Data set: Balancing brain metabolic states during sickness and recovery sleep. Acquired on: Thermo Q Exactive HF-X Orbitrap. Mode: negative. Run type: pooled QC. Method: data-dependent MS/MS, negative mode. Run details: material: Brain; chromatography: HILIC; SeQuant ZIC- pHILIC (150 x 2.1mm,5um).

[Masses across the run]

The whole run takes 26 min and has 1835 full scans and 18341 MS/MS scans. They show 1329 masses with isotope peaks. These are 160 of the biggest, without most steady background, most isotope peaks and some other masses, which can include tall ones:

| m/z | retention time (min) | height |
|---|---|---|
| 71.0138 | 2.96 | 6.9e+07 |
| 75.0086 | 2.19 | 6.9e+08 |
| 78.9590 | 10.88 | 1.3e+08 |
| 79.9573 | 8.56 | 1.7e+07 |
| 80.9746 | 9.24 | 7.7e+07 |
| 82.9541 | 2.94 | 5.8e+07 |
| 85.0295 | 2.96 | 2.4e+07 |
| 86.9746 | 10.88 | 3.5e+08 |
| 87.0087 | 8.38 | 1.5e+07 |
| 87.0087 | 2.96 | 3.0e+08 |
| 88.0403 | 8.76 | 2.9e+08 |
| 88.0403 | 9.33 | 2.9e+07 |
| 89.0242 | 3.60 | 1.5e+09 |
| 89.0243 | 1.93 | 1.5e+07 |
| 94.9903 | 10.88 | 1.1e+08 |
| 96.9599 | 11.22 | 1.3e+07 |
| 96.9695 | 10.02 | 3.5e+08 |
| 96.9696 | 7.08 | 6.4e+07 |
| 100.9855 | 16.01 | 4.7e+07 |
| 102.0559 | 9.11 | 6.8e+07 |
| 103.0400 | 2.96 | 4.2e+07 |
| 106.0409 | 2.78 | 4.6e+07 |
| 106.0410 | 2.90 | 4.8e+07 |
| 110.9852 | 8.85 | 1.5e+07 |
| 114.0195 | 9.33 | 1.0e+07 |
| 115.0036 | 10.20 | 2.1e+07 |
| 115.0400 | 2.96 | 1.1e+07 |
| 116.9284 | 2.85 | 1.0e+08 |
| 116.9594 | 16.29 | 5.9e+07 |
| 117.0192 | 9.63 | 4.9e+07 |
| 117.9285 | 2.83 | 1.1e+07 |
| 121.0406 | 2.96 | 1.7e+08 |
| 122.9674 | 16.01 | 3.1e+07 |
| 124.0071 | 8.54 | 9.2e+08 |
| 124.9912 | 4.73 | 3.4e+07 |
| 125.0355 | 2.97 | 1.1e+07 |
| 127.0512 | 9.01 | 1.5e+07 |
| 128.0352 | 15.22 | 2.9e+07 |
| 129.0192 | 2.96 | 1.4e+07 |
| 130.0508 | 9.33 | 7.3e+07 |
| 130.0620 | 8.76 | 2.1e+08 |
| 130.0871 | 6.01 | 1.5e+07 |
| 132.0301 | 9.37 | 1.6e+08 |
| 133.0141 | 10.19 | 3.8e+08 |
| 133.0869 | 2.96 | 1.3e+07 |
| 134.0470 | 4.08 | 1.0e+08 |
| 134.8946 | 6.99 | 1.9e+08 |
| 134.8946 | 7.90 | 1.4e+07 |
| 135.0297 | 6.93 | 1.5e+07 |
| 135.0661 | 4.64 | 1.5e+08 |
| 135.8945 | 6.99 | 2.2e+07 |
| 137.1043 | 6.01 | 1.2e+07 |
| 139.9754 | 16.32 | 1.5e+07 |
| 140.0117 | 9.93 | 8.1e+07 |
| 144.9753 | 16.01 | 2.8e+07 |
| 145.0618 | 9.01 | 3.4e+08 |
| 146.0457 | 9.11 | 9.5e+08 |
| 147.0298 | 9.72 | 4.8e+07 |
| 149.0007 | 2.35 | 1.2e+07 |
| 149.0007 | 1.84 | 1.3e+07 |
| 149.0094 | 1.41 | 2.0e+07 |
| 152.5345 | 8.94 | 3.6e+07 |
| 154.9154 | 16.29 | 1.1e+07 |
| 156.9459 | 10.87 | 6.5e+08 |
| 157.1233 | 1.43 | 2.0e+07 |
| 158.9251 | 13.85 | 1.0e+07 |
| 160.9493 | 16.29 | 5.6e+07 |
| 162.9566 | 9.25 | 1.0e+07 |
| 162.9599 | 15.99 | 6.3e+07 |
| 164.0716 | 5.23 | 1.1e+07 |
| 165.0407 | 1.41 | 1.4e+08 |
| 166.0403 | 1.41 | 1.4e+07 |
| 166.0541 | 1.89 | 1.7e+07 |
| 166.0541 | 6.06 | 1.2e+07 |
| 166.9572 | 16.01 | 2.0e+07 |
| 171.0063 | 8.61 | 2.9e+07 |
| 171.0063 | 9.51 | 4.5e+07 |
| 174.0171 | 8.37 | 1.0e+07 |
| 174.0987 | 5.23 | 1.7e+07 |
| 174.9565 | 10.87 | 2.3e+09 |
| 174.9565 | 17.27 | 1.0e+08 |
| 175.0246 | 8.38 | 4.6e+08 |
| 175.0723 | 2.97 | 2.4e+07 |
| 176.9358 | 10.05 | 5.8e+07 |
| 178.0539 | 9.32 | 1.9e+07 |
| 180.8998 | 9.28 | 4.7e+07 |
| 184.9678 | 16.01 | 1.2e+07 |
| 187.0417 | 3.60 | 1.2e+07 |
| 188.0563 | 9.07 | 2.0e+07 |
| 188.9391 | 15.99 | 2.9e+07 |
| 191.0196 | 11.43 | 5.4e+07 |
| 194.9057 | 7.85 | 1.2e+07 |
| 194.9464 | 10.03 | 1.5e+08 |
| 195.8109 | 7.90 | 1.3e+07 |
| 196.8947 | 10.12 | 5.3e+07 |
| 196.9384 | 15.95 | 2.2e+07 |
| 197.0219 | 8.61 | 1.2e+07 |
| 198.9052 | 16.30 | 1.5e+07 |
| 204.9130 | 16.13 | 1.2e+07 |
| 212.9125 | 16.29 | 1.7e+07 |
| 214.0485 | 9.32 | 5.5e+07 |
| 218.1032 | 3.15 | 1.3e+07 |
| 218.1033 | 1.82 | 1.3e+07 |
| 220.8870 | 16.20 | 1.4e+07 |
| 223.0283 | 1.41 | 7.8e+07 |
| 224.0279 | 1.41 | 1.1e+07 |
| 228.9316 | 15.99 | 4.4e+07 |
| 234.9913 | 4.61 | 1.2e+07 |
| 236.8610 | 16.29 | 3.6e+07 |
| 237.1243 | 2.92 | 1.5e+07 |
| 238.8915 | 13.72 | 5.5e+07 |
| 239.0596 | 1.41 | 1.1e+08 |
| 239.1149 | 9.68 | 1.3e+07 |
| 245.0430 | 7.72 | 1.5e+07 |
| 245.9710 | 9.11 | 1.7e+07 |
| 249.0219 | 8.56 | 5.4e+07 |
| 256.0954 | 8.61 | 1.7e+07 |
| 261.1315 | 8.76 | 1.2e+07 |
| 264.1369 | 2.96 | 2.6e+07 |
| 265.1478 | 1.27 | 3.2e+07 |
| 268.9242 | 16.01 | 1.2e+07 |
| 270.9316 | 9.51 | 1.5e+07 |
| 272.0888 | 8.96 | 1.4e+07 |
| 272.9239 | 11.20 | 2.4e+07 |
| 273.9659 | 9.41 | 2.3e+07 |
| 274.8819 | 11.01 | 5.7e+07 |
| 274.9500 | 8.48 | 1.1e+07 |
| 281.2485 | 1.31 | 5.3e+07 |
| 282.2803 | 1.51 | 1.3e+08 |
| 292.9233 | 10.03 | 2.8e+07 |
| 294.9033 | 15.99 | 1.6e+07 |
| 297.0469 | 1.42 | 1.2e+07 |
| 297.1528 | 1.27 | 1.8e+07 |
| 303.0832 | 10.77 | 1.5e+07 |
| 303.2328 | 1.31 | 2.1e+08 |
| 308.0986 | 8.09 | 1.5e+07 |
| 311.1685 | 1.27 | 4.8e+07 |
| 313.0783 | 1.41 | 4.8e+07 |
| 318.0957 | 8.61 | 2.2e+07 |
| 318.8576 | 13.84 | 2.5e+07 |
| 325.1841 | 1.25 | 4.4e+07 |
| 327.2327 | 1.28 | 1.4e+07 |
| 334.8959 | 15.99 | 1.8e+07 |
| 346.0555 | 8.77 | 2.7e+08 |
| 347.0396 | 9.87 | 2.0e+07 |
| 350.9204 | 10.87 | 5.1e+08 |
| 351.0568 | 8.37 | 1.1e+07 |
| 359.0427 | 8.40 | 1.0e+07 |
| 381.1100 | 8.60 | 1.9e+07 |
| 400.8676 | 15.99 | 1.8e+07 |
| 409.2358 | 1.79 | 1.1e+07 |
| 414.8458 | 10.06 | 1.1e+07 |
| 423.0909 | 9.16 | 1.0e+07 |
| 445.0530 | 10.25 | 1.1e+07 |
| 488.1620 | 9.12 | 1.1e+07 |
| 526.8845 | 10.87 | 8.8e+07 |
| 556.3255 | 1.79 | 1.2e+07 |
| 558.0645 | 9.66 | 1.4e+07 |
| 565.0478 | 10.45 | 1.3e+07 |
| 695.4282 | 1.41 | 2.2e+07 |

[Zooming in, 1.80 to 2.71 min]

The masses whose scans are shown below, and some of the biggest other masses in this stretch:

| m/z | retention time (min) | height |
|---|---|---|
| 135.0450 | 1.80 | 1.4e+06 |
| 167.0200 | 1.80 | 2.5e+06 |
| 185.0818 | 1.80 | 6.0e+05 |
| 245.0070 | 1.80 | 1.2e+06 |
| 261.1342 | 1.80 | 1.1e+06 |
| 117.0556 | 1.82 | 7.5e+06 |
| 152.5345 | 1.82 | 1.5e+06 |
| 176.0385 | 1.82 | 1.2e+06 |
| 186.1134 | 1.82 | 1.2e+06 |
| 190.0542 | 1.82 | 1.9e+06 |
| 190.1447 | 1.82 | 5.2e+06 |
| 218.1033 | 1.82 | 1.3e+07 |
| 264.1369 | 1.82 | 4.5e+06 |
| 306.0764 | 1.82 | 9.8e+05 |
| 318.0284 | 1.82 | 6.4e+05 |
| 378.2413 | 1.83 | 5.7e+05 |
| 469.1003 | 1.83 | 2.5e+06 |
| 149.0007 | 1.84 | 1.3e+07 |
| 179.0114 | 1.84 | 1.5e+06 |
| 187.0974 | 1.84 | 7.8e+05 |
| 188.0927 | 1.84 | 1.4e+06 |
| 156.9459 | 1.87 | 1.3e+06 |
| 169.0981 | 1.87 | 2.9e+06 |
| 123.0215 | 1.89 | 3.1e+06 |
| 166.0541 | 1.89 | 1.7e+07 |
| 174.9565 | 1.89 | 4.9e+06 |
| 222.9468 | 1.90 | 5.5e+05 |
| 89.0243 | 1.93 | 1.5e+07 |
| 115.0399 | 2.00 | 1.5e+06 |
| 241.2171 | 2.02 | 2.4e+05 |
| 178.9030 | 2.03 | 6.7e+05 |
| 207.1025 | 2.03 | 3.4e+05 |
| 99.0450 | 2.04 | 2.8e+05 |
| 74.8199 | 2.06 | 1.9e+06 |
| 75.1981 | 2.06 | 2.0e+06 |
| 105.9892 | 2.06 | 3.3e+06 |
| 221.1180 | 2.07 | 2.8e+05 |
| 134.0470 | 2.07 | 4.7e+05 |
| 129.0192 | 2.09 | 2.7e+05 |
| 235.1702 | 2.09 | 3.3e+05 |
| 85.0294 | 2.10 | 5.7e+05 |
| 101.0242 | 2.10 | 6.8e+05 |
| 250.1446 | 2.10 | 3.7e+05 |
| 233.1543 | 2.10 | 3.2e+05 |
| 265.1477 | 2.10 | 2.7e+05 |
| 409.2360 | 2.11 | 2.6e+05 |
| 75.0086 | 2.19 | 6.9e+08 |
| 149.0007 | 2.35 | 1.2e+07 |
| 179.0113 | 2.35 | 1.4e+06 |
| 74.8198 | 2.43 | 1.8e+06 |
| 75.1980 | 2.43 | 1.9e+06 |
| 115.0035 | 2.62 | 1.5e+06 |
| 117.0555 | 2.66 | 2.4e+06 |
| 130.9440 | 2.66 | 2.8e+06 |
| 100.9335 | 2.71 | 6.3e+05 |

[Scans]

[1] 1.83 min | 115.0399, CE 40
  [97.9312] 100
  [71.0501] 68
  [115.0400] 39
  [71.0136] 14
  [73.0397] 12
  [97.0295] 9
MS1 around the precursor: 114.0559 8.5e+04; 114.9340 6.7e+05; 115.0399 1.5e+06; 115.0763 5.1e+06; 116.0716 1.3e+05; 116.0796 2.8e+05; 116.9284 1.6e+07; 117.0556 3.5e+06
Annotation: Ion C5H7O3-, likely [M-H]- of C5H8O3; structure open. The spectrum may be mixed.

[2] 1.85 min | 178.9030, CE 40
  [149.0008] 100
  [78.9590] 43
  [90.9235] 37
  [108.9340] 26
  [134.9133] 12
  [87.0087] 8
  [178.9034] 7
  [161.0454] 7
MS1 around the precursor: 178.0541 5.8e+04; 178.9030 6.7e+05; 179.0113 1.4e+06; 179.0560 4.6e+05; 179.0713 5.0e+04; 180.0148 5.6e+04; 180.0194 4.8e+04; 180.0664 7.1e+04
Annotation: No confident formula. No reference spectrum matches. The spectrum may be mixed.

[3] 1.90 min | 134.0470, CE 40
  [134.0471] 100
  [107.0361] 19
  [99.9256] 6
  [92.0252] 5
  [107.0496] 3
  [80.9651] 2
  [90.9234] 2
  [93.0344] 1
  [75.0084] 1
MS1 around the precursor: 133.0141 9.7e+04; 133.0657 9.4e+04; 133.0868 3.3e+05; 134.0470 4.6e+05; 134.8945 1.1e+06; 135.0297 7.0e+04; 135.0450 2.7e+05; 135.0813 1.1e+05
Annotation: Losses from the precursor: HCN to 107.0361. Small ions: 107.0361 C4H3N4-, 93.0344 C6H5O-, 92.0252 C4H2N3-, 75.0084 C2H3O3-. No confident formula. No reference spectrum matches.

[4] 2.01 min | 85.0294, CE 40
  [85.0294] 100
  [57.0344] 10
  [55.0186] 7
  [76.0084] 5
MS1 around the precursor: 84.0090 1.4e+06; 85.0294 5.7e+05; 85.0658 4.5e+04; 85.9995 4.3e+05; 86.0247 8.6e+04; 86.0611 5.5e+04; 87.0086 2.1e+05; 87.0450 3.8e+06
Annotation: Ion C4H5O2-, likely [M-H]- of C4H6O2; structure open. Estimated probability 0.94.
Assigned peaks:
m/z 85.0294 C4H5O2- (precursor)
m/z 57.0344 C3H5O- loss of CO
m/z 55.0186 C3H3O- loss of CH2O
Structure candidates for C4H6O2 [M-H]-, most likely first:
Methacrylic acid, C=C(C)C(=O)O 22%
5-oxabicyclo[2.1.0]pentan-1-ol, OC12CCC1O2 16%
cyclobut-2-ene-1,2-diol, OC1=CCC1O 8%
something else 54%

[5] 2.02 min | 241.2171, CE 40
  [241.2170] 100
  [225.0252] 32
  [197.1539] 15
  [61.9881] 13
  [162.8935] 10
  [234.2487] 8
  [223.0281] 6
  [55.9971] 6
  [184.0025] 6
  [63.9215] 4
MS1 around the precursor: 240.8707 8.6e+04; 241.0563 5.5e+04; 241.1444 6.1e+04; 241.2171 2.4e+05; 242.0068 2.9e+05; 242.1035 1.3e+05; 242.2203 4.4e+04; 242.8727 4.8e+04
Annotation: Best ion formula, uncertain: C15H29O2-.

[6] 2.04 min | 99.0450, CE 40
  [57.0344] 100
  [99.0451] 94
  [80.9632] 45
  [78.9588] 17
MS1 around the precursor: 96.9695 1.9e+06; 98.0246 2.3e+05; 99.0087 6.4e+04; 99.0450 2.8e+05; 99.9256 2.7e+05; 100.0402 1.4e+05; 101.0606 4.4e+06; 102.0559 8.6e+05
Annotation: Ion C5H7O2-, likely [M-H]- of C5H8O2; structure open. Estimated probability 0.98. Class: Organooxygen compounds.
Assigned peaks:
m/z 99.0451 C5H7O2- (precursor)
m/z 57.0344 C3H5O- loss of C2H2O

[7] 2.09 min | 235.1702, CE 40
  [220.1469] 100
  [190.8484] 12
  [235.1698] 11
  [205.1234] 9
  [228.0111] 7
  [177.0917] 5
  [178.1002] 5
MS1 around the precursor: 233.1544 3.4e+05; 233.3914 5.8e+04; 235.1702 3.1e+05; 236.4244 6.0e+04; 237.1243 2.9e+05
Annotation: Ion C15H23O2-, likely [M-H]- of C15H24O2; structure open. Estimated probability 0.99. Class: Phenols.
Assigned peaks:
m/z 235.1698 C15H23O2- (precursor)
m/z 220.1469 C14H20O2-•
m/z 205.1234 C13H17O2- loss of C2H6
m/z 177.0917 C11H13O2- loss of C4H10
Structure candidates for C15H24O2 [M-H]-, most likely first:
2,6-di-tert-butyl-4-methoxyphenol, COc1cc(C(C)(C)C)c(O)c(C(C)(C)C)c1 31%
2,5-Di-tert-butyl-4-methoxyphenol, COc1cc(C(C)(C)C)c(O)cc1C(C)(C)C 16%
something else 53%

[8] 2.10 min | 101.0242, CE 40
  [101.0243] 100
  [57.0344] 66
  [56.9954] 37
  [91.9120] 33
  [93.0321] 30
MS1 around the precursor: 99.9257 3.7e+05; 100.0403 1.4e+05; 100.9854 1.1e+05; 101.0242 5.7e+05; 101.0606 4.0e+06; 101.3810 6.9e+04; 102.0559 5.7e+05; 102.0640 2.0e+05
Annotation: Ion formula C4H5O3-; adduct and structure open. The spectrum may be mixed.

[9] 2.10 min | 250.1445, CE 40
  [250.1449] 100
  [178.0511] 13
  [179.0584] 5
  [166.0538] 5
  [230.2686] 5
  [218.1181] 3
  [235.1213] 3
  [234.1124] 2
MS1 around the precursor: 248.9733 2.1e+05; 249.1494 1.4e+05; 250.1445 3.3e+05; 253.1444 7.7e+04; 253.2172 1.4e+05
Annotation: Ion C14H20NO3-, likely [M-H]- of C14H21NO3; structure open. Estimated probability 0.88.
Assigned peaks:
m/z 250.1449 C14H20NO3- (precursor)
m/z 235.1213 C13H17NO3-•
m/z 234.1124 C13H16NO3- loss of CH4
m/z 218.1181 C13H16NO2- loss of CH4O
m/z 179.0584 C9H9NO3-•
m/z 178.0511 C9H8NO3- loss of C5H12

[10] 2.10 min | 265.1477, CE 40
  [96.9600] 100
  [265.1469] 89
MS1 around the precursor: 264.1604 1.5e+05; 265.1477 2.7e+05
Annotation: Ion C12H25O4S-, likely [M-H]- of C12H26O4S; structure open. Estimated probability 0.90. Class: Organic sulfuric acids and derivatives. This scan alone may not settle the call.
Assigned peaks:
m/z 265.1469 C12H25O4S- (precursor)
m/z 96.9600 HO4S-

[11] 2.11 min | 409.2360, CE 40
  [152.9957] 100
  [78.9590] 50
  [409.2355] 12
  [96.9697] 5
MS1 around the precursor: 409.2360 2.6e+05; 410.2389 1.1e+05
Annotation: Tentatively the lipid LPA 16:0 (C19H39O7P, [M-H]-). Estimated probability 0.63.
Assigned peaks:
m/z 409.2355 C19H38O7P- (precursor)
m/z 152.9957 C3H6O5P-
m/z 96.9697 H2O4P-
m/z 78.9590 O3P-

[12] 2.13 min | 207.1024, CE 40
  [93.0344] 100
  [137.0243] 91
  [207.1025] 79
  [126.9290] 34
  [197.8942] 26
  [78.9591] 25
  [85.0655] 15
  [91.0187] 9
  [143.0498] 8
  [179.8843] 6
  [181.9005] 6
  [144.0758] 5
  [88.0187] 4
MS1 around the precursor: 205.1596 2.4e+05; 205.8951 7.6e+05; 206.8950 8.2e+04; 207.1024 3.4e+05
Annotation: Ion C12H15O3-, likely [M-H]- of C12H16O3; structure open. Estimated probability 0.99. Class: Benzene and substituted derivatives.
Assigned peaks:
m/z 207.1025 C12H15O3- (precursor)
m/z 143.0498 C10H7O-
m/z 137.0243 C7H5O3- loss of C5H10
m/z 93.0344 C6H5O-
m/z 85.0655 C5H9O-
Structure candidates for C12H16O3 [M-H]-, most likely first:
Isoamyl salicylate, CC(C)CCOC(=O)c1ccccc1O 32%
Amyl salicylate, CCCCCOC(=O)c1ccccc1O 21%
2-methylbutyl 2-hydroxybenzoate, CCC(C)COC(=O)c1ccccc1O 4%
something else 43%

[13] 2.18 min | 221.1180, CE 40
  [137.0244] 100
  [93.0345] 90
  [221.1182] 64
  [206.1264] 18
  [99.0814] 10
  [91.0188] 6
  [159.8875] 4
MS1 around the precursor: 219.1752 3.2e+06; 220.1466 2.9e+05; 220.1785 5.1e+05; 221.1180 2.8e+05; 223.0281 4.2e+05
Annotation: [M-H]- of C13H18O3; a weak lead is Hexyl salicylate, CCCCCCOC(=O)c1ccccc1O or something close to it. Estimated probability 0.51. Class: Benzene and substituted derivatives.
Assigned peaks:
m/z 221.1182 C13H17O3- (precursor)
m/z 137.0244 C7H5O3- loss of C6H12
m/z 99.0814 C6H11O-
m/z 93.0345 C6H5O-
Structure candidates for C13H18O3 [M-H]-, most likely first:
Hexyl salicylate, CCCCCCOC(=O)c1ccccc1O 39%
something else 61%

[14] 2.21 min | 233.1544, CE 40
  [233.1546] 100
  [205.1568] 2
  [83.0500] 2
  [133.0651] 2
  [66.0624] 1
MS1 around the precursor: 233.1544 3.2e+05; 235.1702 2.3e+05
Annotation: Ion formula C15H21O2-; adduct and structure open.

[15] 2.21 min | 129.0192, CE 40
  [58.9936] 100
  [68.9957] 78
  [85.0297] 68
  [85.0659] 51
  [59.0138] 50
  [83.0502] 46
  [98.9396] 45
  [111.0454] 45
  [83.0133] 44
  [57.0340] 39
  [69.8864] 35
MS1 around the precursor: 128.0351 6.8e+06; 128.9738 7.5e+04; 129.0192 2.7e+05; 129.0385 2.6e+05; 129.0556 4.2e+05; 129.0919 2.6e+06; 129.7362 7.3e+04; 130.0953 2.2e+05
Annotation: Ion formula C5H5O4-; adduct and structure open. The spectrum may be mixed.

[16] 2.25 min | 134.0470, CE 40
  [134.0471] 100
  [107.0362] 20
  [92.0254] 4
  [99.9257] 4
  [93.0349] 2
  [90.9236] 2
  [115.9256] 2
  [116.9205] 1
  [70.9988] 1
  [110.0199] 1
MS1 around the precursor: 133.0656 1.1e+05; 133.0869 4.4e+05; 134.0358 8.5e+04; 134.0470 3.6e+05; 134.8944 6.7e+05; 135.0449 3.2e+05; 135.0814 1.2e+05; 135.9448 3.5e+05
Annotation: Losses from the precursor: HCN to 107.0362. Formula candidates: C5H4N5-, score 0.57. If C5H4N5-: assigned product ions: 107.0362 C4H3N4-, 92.0254 C4H2N3-. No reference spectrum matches.

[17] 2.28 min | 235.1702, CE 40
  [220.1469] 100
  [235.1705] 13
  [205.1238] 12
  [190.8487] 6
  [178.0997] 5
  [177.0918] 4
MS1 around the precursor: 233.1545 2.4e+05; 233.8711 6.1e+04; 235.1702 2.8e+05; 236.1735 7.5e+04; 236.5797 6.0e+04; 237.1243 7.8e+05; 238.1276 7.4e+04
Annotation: Ion C15H23O2-, likely [M-H]- of C15H24O2; structure open. Estimated probability 1.00. Class: Phenols.
Assigned peaks:
m/z 235.1705 C15H23O2- (precursor)
m/z 220.1469 C14H20O2-•
m/z 205.1238 C13H17O2- loss of C2H6
m/z 177.0918 C11H13O2- loss of C4H10
Structure candidates for C15H24O2 [M-H]-, most likely first:
2,6-di-tert-butyl-4-methoxyphenol, COc1cc(C(C)(C)C)c(O)c(C(C)(C)C)c1 31%
2,5-Di-tert-butyl-4-methoxyphenol, COc1cc(C(C)(C)C)c(O)cc1C(C)(C)C 16%
something else 53%

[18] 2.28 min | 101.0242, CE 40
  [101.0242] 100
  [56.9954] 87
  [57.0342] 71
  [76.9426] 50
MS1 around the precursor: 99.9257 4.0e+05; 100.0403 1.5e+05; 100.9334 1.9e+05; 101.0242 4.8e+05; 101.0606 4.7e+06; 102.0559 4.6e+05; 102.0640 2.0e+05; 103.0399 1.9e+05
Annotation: Ion formula C4H5O3-; adduct and structure open. The spectrum may be mixed.

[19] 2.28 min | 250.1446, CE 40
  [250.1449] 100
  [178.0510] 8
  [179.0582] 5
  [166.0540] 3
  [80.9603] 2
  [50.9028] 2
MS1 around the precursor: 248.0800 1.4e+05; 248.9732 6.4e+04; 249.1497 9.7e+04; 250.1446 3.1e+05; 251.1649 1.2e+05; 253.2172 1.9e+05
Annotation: Ion C14H20NO3-, likely [M-H]- of C14H21NO3; structure open. Estimated probability 0.70.
Assigned peaks:
m/z 250.1449 C14H20NO3- (precursor)
m/z 179.0582 C9H9NO3-•
m/z 178.0510 C9H8NO3- loss of C5H12

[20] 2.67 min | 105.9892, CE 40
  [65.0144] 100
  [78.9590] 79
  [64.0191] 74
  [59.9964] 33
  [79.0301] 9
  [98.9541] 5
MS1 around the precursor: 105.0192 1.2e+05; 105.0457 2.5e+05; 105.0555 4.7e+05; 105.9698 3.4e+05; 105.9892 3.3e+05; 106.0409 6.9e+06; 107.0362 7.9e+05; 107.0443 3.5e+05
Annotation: No confident formula. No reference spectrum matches. The spectrum may be mixed.

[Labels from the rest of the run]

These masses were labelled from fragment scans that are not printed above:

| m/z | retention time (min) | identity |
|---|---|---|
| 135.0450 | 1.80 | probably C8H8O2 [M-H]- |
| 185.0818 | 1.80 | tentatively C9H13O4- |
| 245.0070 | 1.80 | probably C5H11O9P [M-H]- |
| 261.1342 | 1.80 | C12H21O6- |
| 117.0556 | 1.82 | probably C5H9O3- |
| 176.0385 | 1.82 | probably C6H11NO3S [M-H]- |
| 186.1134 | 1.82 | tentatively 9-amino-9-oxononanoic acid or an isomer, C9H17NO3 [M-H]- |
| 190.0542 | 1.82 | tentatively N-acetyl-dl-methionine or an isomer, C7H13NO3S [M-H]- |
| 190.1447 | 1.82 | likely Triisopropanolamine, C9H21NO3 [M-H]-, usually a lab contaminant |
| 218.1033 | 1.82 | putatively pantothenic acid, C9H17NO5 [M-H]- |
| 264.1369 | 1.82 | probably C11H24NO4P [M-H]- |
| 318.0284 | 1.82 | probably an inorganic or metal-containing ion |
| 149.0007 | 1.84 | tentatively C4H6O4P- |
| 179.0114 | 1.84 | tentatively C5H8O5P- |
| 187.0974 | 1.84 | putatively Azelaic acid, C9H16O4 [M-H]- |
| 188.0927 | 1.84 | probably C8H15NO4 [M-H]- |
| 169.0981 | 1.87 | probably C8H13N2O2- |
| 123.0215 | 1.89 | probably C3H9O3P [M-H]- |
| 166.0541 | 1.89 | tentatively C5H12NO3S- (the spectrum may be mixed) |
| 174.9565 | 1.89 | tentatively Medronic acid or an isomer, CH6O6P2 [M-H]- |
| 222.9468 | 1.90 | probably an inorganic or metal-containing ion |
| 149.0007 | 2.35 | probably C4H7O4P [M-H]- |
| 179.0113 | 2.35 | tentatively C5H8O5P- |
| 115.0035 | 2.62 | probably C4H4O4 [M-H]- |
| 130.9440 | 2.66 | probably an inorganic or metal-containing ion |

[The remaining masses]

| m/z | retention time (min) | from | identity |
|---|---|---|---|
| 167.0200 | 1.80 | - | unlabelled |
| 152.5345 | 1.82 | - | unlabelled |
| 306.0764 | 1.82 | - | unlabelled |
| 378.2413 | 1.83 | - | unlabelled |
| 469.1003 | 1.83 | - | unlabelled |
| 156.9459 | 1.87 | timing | probably [M-H-H2O]- of the molecule that gives 174.9565 (tentatively Medronic acid or an isomer) |
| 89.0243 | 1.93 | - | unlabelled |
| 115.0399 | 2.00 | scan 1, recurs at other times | probably C5H8O3 [M-H]- (the spectrum may be mixed) (perhaps background, or a peak's tail) |
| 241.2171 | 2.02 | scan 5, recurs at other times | tentatively C15H29O2- (perhaps background, or a peak's tail) |
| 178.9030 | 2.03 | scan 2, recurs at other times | unlabelled (perhaps background, or a peak's tail) |
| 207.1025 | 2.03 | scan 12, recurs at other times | probably C12H16O3 [M-H]- (perhaps background, or a peak's tail) |
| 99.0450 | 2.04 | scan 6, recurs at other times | probably C5H8O2 [M-H]- (perhaps background, or a peak's tail) |
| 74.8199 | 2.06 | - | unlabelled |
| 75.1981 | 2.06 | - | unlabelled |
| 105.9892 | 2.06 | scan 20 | unlabelled |
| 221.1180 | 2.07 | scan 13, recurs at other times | tentatively Hexyl salicylate or an isomer, C13H18O3 [M-H]- (perhaps background, or a peak's tail) |
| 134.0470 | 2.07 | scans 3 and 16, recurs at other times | unlabelled (perhaps background, or a peak's tail) |
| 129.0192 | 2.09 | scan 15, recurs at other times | probably C5H5O4- (the spectrum may be mixed) (perhaps background, or a peak's tail) |
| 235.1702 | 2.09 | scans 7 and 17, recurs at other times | probably C15H24O2 [M-H]- (perhaps background, or a peak's tail) |
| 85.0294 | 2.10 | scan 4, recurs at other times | probably C4H6O2 [M-H]- (perhaps background, or a peak's tail) |
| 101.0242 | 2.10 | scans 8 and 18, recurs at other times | probably C4H5O3- (the spectrum may be mixed) (perhaps background, or a peak's tail) |
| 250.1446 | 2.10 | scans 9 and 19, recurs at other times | probably C14H21NO3 [M-H]- (perhaps background, or a peak's tail) |
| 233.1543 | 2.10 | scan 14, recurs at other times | probably C15H21O2- (perhaps background, or a peak's tail) |
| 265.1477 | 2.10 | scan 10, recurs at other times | probably C12H26O4S [M-H]- (perhaps background, or a peak's tail) |
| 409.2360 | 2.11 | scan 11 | tentatively LPA 16:0, C19H39O7P [M-H]- |
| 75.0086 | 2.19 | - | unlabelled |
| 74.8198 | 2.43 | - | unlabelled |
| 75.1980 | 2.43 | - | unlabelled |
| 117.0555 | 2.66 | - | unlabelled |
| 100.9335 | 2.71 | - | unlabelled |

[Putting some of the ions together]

- At 1.89 min, 2 masses probably come from one molecule, tentatively Medronic acid or an isomer (CH6O6P2): 174.9565 [M-H]- and 156.9459 [M-H-H2O]-.